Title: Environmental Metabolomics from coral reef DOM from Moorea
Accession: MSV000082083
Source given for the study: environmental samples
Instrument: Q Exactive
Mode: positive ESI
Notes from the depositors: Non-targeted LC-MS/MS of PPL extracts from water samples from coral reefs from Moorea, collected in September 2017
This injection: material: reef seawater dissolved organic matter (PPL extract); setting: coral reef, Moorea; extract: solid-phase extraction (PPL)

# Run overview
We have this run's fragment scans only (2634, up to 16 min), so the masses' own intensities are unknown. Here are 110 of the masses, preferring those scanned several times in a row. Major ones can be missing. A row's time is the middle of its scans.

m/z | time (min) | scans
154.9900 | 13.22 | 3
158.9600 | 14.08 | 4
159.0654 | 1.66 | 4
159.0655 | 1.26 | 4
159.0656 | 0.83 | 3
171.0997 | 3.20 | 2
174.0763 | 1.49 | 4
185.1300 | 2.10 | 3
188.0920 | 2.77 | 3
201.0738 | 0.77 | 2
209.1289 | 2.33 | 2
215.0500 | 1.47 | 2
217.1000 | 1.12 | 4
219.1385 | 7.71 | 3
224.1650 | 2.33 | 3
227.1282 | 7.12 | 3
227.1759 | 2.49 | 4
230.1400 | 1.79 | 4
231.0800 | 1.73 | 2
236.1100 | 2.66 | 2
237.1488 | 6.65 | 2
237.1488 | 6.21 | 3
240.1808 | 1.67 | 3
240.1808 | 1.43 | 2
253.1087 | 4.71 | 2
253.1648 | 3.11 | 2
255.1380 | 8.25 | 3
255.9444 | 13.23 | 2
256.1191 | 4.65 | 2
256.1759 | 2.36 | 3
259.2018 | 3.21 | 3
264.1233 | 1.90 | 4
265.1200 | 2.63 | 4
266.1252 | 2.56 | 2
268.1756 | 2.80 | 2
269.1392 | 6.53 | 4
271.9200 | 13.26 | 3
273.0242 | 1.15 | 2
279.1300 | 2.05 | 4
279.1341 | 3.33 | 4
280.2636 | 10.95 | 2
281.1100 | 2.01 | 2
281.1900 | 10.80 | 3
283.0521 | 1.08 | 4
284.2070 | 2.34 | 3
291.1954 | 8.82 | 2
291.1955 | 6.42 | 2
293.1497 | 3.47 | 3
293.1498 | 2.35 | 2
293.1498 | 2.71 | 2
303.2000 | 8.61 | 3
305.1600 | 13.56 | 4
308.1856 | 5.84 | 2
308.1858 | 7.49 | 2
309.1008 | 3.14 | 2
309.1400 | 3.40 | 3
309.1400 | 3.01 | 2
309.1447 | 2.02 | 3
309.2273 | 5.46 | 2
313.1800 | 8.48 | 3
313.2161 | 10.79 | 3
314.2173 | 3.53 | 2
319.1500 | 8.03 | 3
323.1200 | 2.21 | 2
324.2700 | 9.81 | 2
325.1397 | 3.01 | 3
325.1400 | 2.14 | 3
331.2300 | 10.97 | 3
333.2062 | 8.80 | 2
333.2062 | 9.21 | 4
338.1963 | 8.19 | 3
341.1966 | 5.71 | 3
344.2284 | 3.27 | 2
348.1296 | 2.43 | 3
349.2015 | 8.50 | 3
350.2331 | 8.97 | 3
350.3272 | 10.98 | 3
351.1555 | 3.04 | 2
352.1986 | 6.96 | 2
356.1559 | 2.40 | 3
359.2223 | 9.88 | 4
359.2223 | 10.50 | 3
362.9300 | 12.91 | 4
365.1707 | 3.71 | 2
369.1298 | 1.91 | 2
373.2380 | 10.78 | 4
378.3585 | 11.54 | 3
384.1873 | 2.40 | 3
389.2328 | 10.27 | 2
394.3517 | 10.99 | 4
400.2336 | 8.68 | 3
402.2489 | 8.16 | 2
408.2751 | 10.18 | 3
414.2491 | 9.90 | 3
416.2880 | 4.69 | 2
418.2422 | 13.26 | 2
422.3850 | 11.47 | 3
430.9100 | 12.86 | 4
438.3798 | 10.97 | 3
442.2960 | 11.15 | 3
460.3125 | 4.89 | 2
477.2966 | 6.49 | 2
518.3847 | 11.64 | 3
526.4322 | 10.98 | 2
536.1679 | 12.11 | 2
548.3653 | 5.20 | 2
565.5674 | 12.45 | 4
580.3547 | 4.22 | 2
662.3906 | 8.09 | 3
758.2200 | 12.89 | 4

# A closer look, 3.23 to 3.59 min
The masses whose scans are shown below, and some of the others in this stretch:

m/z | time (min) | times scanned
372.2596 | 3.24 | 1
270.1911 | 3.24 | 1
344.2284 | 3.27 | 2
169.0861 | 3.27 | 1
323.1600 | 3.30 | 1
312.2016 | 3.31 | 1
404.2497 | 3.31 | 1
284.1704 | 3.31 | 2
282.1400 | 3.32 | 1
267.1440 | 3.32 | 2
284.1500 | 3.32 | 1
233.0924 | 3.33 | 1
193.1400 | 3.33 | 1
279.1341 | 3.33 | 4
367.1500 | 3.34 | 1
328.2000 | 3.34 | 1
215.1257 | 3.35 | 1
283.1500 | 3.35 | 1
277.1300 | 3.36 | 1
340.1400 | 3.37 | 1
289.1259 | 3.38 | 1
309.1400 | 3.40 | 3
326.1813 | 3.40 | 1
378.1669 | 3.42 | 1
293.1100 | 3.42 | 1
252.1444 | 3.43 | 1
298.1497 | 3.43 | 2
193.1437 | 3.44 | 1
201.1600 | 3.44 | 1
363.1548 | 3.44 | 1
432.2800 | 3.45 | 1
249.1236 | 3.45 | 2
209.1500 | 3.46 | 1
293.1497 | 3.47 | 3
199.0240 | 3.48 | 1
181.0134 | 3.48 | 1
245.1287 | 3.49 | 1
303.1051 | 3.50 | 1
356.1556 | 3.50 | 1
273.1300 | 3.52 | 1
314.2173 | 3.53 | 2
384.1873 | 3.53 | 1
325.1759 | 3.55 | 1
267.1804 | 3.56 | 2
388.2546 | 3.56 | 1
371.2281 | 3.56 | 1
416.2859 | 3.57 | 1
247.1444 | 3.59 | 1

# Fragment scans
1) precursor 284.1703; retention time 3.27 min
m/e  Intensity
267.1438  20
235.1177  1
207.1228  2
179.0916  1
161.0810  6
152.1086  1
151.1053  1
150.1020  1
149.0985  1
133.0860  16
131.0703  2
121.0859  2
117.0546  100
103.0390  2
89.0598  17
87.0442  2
Tentatively COC(=O)COCCOCCOCCOCCO (C11H22O7, [M+NH4]+). Likely class: Carboxylic acids and derivatives.
Assigned peaks:
  267.1438: C11H23O7+ loss of NH3
  133.0860: C6H13O3+
  117.0546: C5H9O3+
  89.0598: C4H9O2+
Candidates for C11H22O7 [M+NH4]+, with the chance of each:
  COC(=O)COCCOCCOCCOCCO 69%
  other 31%

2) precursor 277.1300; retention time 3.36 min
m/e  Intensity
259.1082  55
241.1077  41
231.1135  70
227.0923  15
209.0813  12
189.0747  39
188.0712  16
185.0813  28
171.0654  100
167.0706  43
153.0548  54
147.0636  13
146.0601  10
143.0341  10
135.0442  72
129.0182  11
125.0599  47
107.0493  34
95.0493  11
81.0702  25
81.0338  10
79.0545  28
Small ions: 171.0654 C8H11O4+, 143.0341 C6H7O4+, 125.0599 C7H9O2+, 107.0493 C7H7O+, 95.0493 C6H7O+, 81.0702 C6H9+, 81.0338 C5H5O+, 79.0545 C6H7+. No formula scored well. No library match.

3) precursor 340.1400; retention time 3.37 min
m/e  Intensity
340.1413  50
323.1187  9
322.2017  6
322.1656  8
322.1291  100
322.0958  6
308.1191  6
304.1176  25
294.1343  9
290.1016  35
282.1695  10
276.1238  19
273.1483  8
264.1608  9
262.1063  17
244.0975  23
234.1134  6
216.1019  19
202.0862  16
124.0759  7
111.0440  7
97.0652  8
Best ion formula, uncertain: C16H22NO7+. Another ion of the same compound would help confirm this.
Assigned peaks:
  340.1413: C16H22NO7+ (precursor)
  322.1291: C16H20NO6+ loss of H2O
  304.1176: C16H18NO5+ loss of 2 H2O
  294.1343: C15H20NO5+ loss of CH2O2
  276.1238: C15H18NO4+ loss of CH2O2 + H2O
  244.0975: C14H14NO3+
  234.1134: C13H16NO3+
  216.1019: C13H14NO2+
  202.0862: C12H12NO2+
  124.0759: C7H10NO+
  111.0440: C6H7O2+
  97.0652: C6H9O+

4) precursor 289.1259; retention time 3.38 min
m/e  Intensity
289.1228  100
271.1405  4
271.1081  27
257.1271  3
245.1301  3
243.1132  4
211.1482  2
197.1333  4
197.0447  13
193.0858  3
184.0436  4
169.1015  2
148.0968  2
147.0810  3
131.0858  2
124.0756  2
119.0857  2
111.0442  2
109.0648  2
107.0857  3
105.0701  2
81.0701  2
Appears at about the same time as scan 1, and together they fit one molecule, C11H22O7, as [M+NH4]+ there and [M+Na]+ here. Without that clue: Small ions: 169.1015 C13H13+, 148.0968 C6H14NO3+, 124.0756 C7H10NO+, 119.0857 C9H11+, 111.0442 C6H7O2+, 109.0648 C7H9O+, 107.0857 C8H11+, 105.0701 C8H9+, 81.0701 C6H9+. No formula scored well. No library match.

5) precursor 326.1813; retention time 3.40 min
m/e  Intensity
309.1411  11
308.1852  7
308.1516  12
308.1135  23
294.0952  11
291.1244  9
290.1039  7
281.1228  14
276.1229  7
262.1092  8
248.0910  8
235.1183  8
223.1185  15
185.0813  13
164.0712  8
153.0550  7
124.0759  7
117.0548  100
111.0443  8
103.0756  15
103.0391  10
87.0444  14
Ion C13H28NO8+, likely [M+NH4]+ of C13H24O8; structure open. This scan alone may not settle the call.
Assigned peaks:
  281.1228: C11H21O8+ loss of C2H7N
  235.1183: C10H19O6+ loss of C3H9NO2
  223.1185: C9H19O6+
  164.0712: C9H10NO2+
  153.0550: C8H9O3+
  117.0548: C5H9O3+
  111.0443: C6H7O2+
  103.0756: C5H11O2+
  103.0391: C4H7O3+
  87.0444: C4H7O2+

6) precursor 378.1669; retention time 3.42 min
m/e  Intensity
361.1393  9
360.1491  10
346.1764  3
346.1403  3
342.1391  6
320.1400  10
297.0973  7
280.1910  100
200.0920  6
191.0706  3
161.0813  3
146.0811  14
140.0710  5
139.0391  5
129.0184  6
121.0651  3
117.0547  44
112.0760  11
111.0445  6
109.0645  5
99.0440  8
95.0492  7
Neutral losses: H3PO4 to 280.1910. Small ions: 146.0811 C6H12NO3+, 140.0710 C7H10NO2+, 139.0391 C7H7O3+, 129.0184 C5H5O4+, 117.0547 C5H9O3+, 112.0760 C6H10NO+, 111.0445 C6H7O2+, 109.0645 C7H9O+, 99.0440 C5H7O2+, 95.0492 C6H7O+. No formula scored well. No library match.

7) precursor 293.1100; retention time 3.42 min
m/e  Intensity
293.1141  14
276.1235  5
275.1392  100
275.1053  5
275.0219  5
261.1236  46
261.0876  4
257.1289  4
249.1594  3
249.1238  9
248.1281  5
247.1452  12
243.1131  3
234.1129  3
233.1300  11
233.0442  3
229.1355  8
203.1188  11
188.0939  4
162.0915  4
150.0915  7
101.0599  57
Small ions: 150.0915 C9H12NO+, 101.0599 C5H9O2+. No formula scored well. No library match.

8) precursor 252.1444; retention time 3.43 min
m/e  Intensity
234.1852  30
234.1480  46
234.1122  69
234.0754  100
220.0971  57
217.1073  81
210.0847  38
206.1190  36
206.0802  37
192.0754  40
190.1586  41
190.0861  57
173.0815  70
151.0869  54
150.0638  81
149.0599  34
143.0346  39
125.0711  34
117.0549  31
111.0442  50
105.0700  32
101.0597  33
Composition C10H22NO6+; not identified further. This scan alone may not settle the call.

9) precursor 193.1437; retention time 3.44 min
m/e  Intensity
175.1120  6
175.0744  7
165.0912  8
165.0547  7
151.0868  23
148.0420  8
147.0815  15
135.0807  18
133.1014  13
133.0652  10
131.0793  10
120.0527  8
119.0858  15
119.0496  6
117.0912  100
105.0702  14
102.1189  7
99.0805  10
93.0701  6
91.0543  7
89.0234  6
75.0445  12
Ion C9H21O4+, likely [M+H]+ of C9H20O4; structure open.
Assigned peaks:
  117.0912: C6H13O2+ loss of C3H8O2
  105.0702: C8H9+
  99.0805: C6H11O+
  93.0701: C7H9+
  91.0543: C7H7+
  89.0234: C3H5O3+
  75.0445: C3H7O2+

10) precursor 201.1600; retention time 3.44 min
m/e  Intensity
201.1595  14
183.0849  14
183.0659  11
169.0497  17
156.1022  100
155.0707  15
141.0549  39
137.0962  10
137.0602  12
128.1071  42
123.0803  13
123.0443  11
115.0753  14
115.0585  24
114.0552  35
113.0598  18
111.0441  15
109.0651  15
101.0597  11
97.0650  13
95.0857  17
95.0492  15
Best ion formula, uncertain: C10H21N2O2+.
Assigned peaks:
  201.1595: C10H21N2O2+ (precursor)
  156.1022: C8H14NO2+ loss of C2H7N
  137.0962: C9H13O+
  128.1071: C7H14NO+ loss of C3H7NO
  123.0803: C8H11O+
  115.0753: C6H11O2+ loss of C4H10N2
  114.0552: C5H8NO2+ loss of C5H13N
  113.0598: C6H9O2+ loss of C4H12N2
  109.0651: C7H9O+
  101.0597: C5H9O2+
  97.0650: C6H9O+
  95.0857: C7H11+
  95.0492: C6H7O+

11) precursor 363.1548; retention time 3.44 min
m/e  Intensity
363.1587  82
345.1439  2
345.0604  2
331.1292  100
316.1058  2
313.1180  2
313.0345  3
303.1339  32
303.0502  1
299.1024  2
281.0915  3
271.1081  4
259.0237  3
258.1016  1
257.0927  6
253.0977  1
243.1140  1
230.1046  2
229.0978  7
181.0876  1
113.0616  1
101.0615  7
Neutral losses: CH4O to 331.1292, C2H4O2 to 303.1339. Candidate ion formulas, none certain: C18H23N2O6+, score 0.48. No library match. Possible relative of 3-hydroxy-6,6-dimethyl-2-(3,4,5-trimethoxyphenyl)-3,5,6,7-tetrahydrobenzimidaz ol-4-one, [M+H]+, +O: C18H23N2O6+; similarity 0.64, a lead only.

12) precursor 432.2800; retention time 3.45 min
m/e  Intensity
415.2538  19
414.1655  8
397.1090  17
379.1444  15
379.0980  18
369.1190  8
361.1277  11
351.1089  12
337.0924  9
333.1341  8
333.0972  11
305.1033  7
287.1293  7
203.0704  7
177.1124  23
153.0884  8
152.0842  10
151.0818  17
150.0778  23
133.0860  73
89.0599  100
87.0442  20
Tentatively Nonaethylene glycol, OCCOCCOCCOCCOCCOCCOCCOCCOCCO (C18H38O10, [M+NH4]+). This scan alone may not settle the call.
Assigned peaks:
  415.2538: C18H39O10+ loss of NH3
  203.0704: C12H11O3+
  177.1124: C8H17O4+
  152.0842: C9H12O2+•
  133.0860: C6H13O3+
  89.0599: C4H9O2+
  87.0442: C4H7O2+
Candidates for C18H38O10 [M+NH4]+, with the chance of each:
  Nonaethylene glycol, OCCOCCOCCOCCOCCOCCOCCOCCOCCO 63%
  other 37%

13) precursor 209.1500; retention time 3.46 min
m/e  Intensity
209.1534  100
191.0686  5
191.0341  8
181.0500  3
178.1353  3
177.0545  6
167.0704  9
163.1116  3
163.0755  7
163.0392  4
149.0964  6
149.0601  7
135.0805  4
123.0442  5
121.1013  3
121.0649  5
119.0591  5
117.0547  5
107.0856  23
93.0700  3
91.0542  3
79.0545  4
No formula scored well. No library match.

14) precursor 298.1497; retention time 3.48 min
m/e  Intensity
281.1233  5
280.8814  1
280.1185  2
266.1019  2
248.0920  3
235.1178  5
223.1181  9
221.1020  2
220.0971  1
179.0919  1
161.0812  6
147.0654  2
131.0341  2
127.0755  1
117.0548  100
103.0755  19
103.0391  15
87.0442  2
Tentatively COC(=O)COCCOCCOCCOCC(=O)O (C11H20O8, [M+NH4]+). Likely class: Carboxylic acids and derivatives.
Assigned peaks:
  281.1233: C11H21O8+ loss of NH3
  235.1178: C10H19O6+ loss of CH5NO2
  223.1181: C9H19O6+ loss of C2H5NO2
  161.0812: C7H13O4+
  117.0548: C5H9O3+
  103.0755: C5H11O2+
  103.0391: C4H7O3+
Candidates for C11H20O8 [M+NH4]+, with the chance of each:
  COC(=O)COCCOCCOCCOCC(=O)O 57%
  other 43%

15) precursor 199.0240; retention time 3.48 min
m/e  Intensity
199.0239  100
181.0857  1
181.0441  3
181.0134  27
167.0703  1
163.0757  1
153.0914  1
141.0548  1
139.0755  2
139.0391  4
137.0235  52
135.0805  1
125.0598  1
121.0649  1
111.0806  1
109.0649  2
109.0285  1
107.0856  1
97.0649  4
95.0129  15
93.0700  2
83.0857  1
Ion C8H7O6+, likely [M+H]+ of C8H6O6; structure open.
Assigned peaks:
  199.0239: C8H7O6+ (precursor)
  181.0134: C8H5O5+ loss of H2O
  137.0235: C7H5O3+ loss of CH2O3
  95.0129: C5H3O2+

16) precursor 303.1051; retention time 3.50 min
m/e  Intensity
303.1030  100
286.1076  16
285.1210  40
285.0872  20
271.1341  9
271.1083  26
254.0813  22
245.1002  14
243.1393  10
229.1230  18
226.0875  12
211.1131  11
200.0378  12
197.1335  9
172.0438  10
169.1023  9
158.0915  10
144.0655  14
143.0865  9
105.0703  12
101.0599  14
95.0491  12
Appears at about the same time as scan 14, and together they fit one molecule, C11H20O8, as [M+NH4]+ there and [M+Na]+ here. That would make the ion C11H20NaO8+.

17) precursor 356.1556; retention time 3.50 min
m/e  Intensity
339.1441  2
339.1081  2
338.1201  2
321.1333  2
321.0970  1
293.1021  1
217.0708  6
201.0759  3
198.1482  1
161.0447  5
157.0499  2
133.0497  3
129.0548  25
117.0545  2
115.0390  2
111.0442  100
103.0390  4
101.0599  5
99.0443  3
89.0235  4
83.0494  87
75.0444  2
Ion C13H26NO10+, likely [M+NH4]+ of C13H22O10; structure open.
Assigned peaks:
  161.0447: C6H9O5+
  129.0548: C6H9O3+
  111.0442: C6H7O2+
  101.0599: C5H9O2+
  89.0235: C3H5O3+
  83.0494: C5H7O+

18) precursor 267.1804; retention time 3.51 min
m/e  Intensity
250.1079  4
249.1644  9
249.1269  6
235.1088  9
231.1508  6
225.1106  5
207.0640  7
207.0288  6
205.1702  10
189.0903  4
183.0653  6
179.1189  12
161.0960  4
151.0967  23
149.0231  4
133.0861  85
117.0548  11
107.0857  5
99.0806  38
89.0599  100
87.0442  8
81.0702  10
Candidate ion formulas, none certain: C12H27O6+, score 0.61. If right, neutral C12H26O6, [M+H]+. Assuming C12H27O6+: fragment formulas: 151.0967 C6H15O4+, 133.0861 C6H13O3+, 117.0548 C5H9O3+, 107.0857 C8H11+, 99.0806 C6H11O+, 89.0599 C4H9O2+, 87.0442 C4H7O2+, 81.0702 C6H9+. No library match.

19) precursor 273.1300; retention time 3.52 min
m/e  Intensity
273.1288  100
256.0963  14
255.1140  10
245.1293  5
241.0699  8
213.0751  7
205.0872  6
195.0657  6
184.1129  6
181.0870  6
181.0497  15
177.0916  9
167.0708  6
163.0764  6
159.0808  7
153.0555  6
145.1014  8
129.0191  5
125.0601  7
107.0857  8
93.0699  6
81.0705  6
Small ions: 107.0857 C8H11+, 93.0699 C7H9+, 81.0705 C6H9+. No formula scored well. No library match.

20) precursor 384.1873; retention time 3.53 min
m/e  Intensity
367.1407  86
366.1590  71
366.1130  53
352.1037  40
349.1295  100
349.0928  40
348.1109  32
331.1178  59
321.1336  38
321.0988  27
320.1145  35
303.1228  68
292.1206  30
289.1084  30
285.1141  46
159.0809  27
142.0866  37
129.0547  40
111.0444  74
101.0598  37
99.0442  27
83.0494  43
Small ions: 142.0866 C7H12NO2+, 129.0547 C6H9O3+, 111.0444 C6H7O2+, 101.0598 C5H9O2+, 99.0442 C5H7O2+, 83.0494 C5H7O+. No formula scored well. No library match.

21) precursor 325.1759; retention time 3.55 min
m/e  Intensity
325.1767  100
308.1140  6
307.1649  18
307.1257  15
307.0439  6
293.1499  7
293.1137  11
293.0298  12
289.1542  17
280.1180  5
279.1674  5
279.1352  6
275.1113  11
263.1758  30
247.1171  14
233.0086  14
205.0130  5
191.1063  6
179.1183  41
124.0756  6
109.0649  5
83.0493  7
Best ion formula, uncertain: C16H25N2O5+.
Assigned peaks:
  325.1767: C16H25N2O5+ (precursor)
  307.1649: C16H23N2O4+ loss of H2O
  293.1499: C15H21N2O4+ loss of CH4O
  289.1542: C16H21N2O3+ loss of 2 H2O
  280.1180: C14H18NO5+ loss of C2H7N
  279.1352: C14H19N2O4+ loss of C2H6O
  263.1758: C15H23N2O2+ loss of CH2O3
  191.1063: C12H15O2+
  179.1183: C10H15N2O+
  124.0756: C7H10NO+
  109.0649: C7H9O+
  83.0493: C5H7O+

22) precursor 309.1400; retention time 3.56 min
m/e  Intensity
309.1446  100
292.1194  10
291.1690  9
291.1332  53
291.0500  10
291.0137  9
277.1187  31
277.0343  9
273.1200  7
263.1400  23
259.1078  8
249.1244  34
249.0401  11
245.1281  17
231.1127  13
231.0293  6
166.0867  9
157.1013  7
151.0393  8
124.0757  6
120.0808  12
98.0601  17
Neutral losses: 2 H2O to 273.1200. Small ions: 166.0867 C9H12NO2+, 157.1013 C12H13+, 120.0808 C8H10N+, 98.0601 C5H8NO+. No formula scored well. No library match.

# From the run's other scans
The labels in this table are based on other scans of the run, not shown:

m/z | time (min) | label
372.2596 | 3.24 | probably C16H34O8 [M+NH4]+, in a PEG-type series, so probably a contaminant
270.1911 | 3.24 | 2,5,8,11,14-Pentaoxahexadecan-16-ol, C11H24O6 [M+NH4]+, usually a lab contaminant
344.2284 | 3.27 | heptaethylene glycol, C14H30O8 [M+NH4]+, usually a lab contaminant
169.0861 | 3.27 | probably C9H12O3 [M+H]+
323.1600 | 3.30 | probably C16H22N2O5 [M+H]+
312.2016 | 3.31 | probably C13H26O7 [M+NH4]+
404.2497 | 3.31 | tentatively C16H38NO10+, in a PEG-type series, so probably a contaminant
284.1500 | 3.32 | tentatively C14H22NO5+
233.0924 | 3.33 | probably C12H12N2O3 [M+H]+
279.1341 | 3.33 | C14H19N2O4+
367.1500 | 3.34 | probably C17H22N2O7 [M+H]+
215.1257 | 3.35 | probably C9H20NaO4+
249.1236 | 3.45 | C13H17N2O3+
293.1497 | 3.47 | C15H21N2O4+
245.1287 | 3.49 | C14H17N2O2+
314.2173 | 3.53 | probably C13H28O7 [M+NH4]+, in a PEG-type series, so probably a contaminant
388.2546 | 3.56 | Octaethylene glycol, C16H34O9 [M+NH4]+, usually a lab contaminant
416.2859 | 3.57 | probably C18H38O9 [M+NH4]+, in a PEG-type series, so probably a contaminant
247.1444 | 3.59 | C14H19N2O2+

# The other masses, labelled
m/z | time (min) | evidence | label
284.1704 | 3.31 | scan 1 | tentatively COC(=O)COCCOCCOCCOCCO, C11H22O7 [M+NH4]+, usually a lab contaminant
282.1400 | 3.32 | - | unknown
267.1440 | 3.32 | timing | probably [M+H]+ of the molecule that gives 284.1704 (tentatively COC(=O)COCCOCCOCCOCCO), usually a lab contaminant
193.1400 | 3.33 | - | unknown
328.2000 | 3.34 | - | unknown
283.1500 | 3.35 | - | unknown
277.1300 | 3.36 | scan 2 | unknown
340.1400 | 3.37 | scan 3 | tentatively C16H22NO7+
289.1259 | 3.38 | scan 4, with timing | probably [M+Na]+ of the molecule that gives 284.1704 (tentatively COC(=O)COCCOCCOCCOCCO), usually a lab contaminant
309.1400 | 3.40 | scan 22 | unknown
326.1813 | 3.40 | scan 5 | probably C13H24O8 [M+NH4]+
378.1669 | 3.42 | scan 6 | unknown
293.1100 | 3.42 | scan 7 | unknown
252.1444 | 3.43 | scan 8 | probably C10H22NO6+
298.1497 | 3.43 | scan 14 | tentatively COC(=O)COCCOCCOCCOCC(=O)O, C11H20O8 [M+NH4]+, usually a lab contaminant
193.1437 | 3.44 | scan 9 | probably C9H20O4 [M+H]+
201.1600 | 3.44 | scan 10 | tentatively C10H21N2O2+
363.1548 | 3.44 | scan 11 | unknown
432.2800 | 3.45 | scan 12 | tentatively Nonaethylene glycol, C18H38O10 [M+NH4]+, usually a lab contaminant
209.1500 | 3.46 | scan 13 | unknown
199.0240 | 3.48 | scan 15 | probably C8H6O6 [M+H]+
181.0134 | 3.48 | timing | probably [M+H-H2O]+ of the molecule that gives 199.0240 (C8H6O6)
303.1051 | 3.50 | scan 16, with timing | probably [M+Na]+ of the molecule that gives 298.1497 (tentatively COC(=O)COCCOCCOCCOCC(=O)O), usually a lab contaminant
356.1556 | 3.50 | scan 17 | probably C13H22O10 [M+NH4]+
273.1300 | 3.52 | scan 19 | unknown
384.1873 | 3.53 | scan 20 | unknown
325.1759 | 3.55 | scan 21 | tentatively C16H25N2O5+
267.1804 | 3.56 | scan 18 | unknown
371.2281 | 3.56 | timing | probably [M+H]+ of the molecule that gives 388.2546 (Octaethylene glycol), usually a lab contaminant

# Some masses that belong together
- At 3.31 min, 3 masses probably come from one molecule, tentatively COC(=O)COCCOCCOCCOCCO (C11H22O7), usually a lab contaminant: 284.1704 [M+NH4]+, 267.1440 [M+H]+ and 289.1259 [M+Na]+.
- At 3.43 min, 2 masses probably come from one molecule, tentatively COC(=O)COCCOCCOCCOCC(=O)O (C11H20O8), usually a lab contaminant: 298.1497 [M+NH4]+ and 303.1051 [M+Na]+.
- At 3.48 min, 2 masses probably come from one molecule, C8H6O6: 199.0240 [M+H]+ and 181.0134 [M+H-H2O]+.
- At 3.56 min, 2 masses probably come from one molecule, Octaethylene glycol (C16H34O9), usually a lab contaminant: 388.2546 [M+NH4]+ and 371.2281 [M+H]+.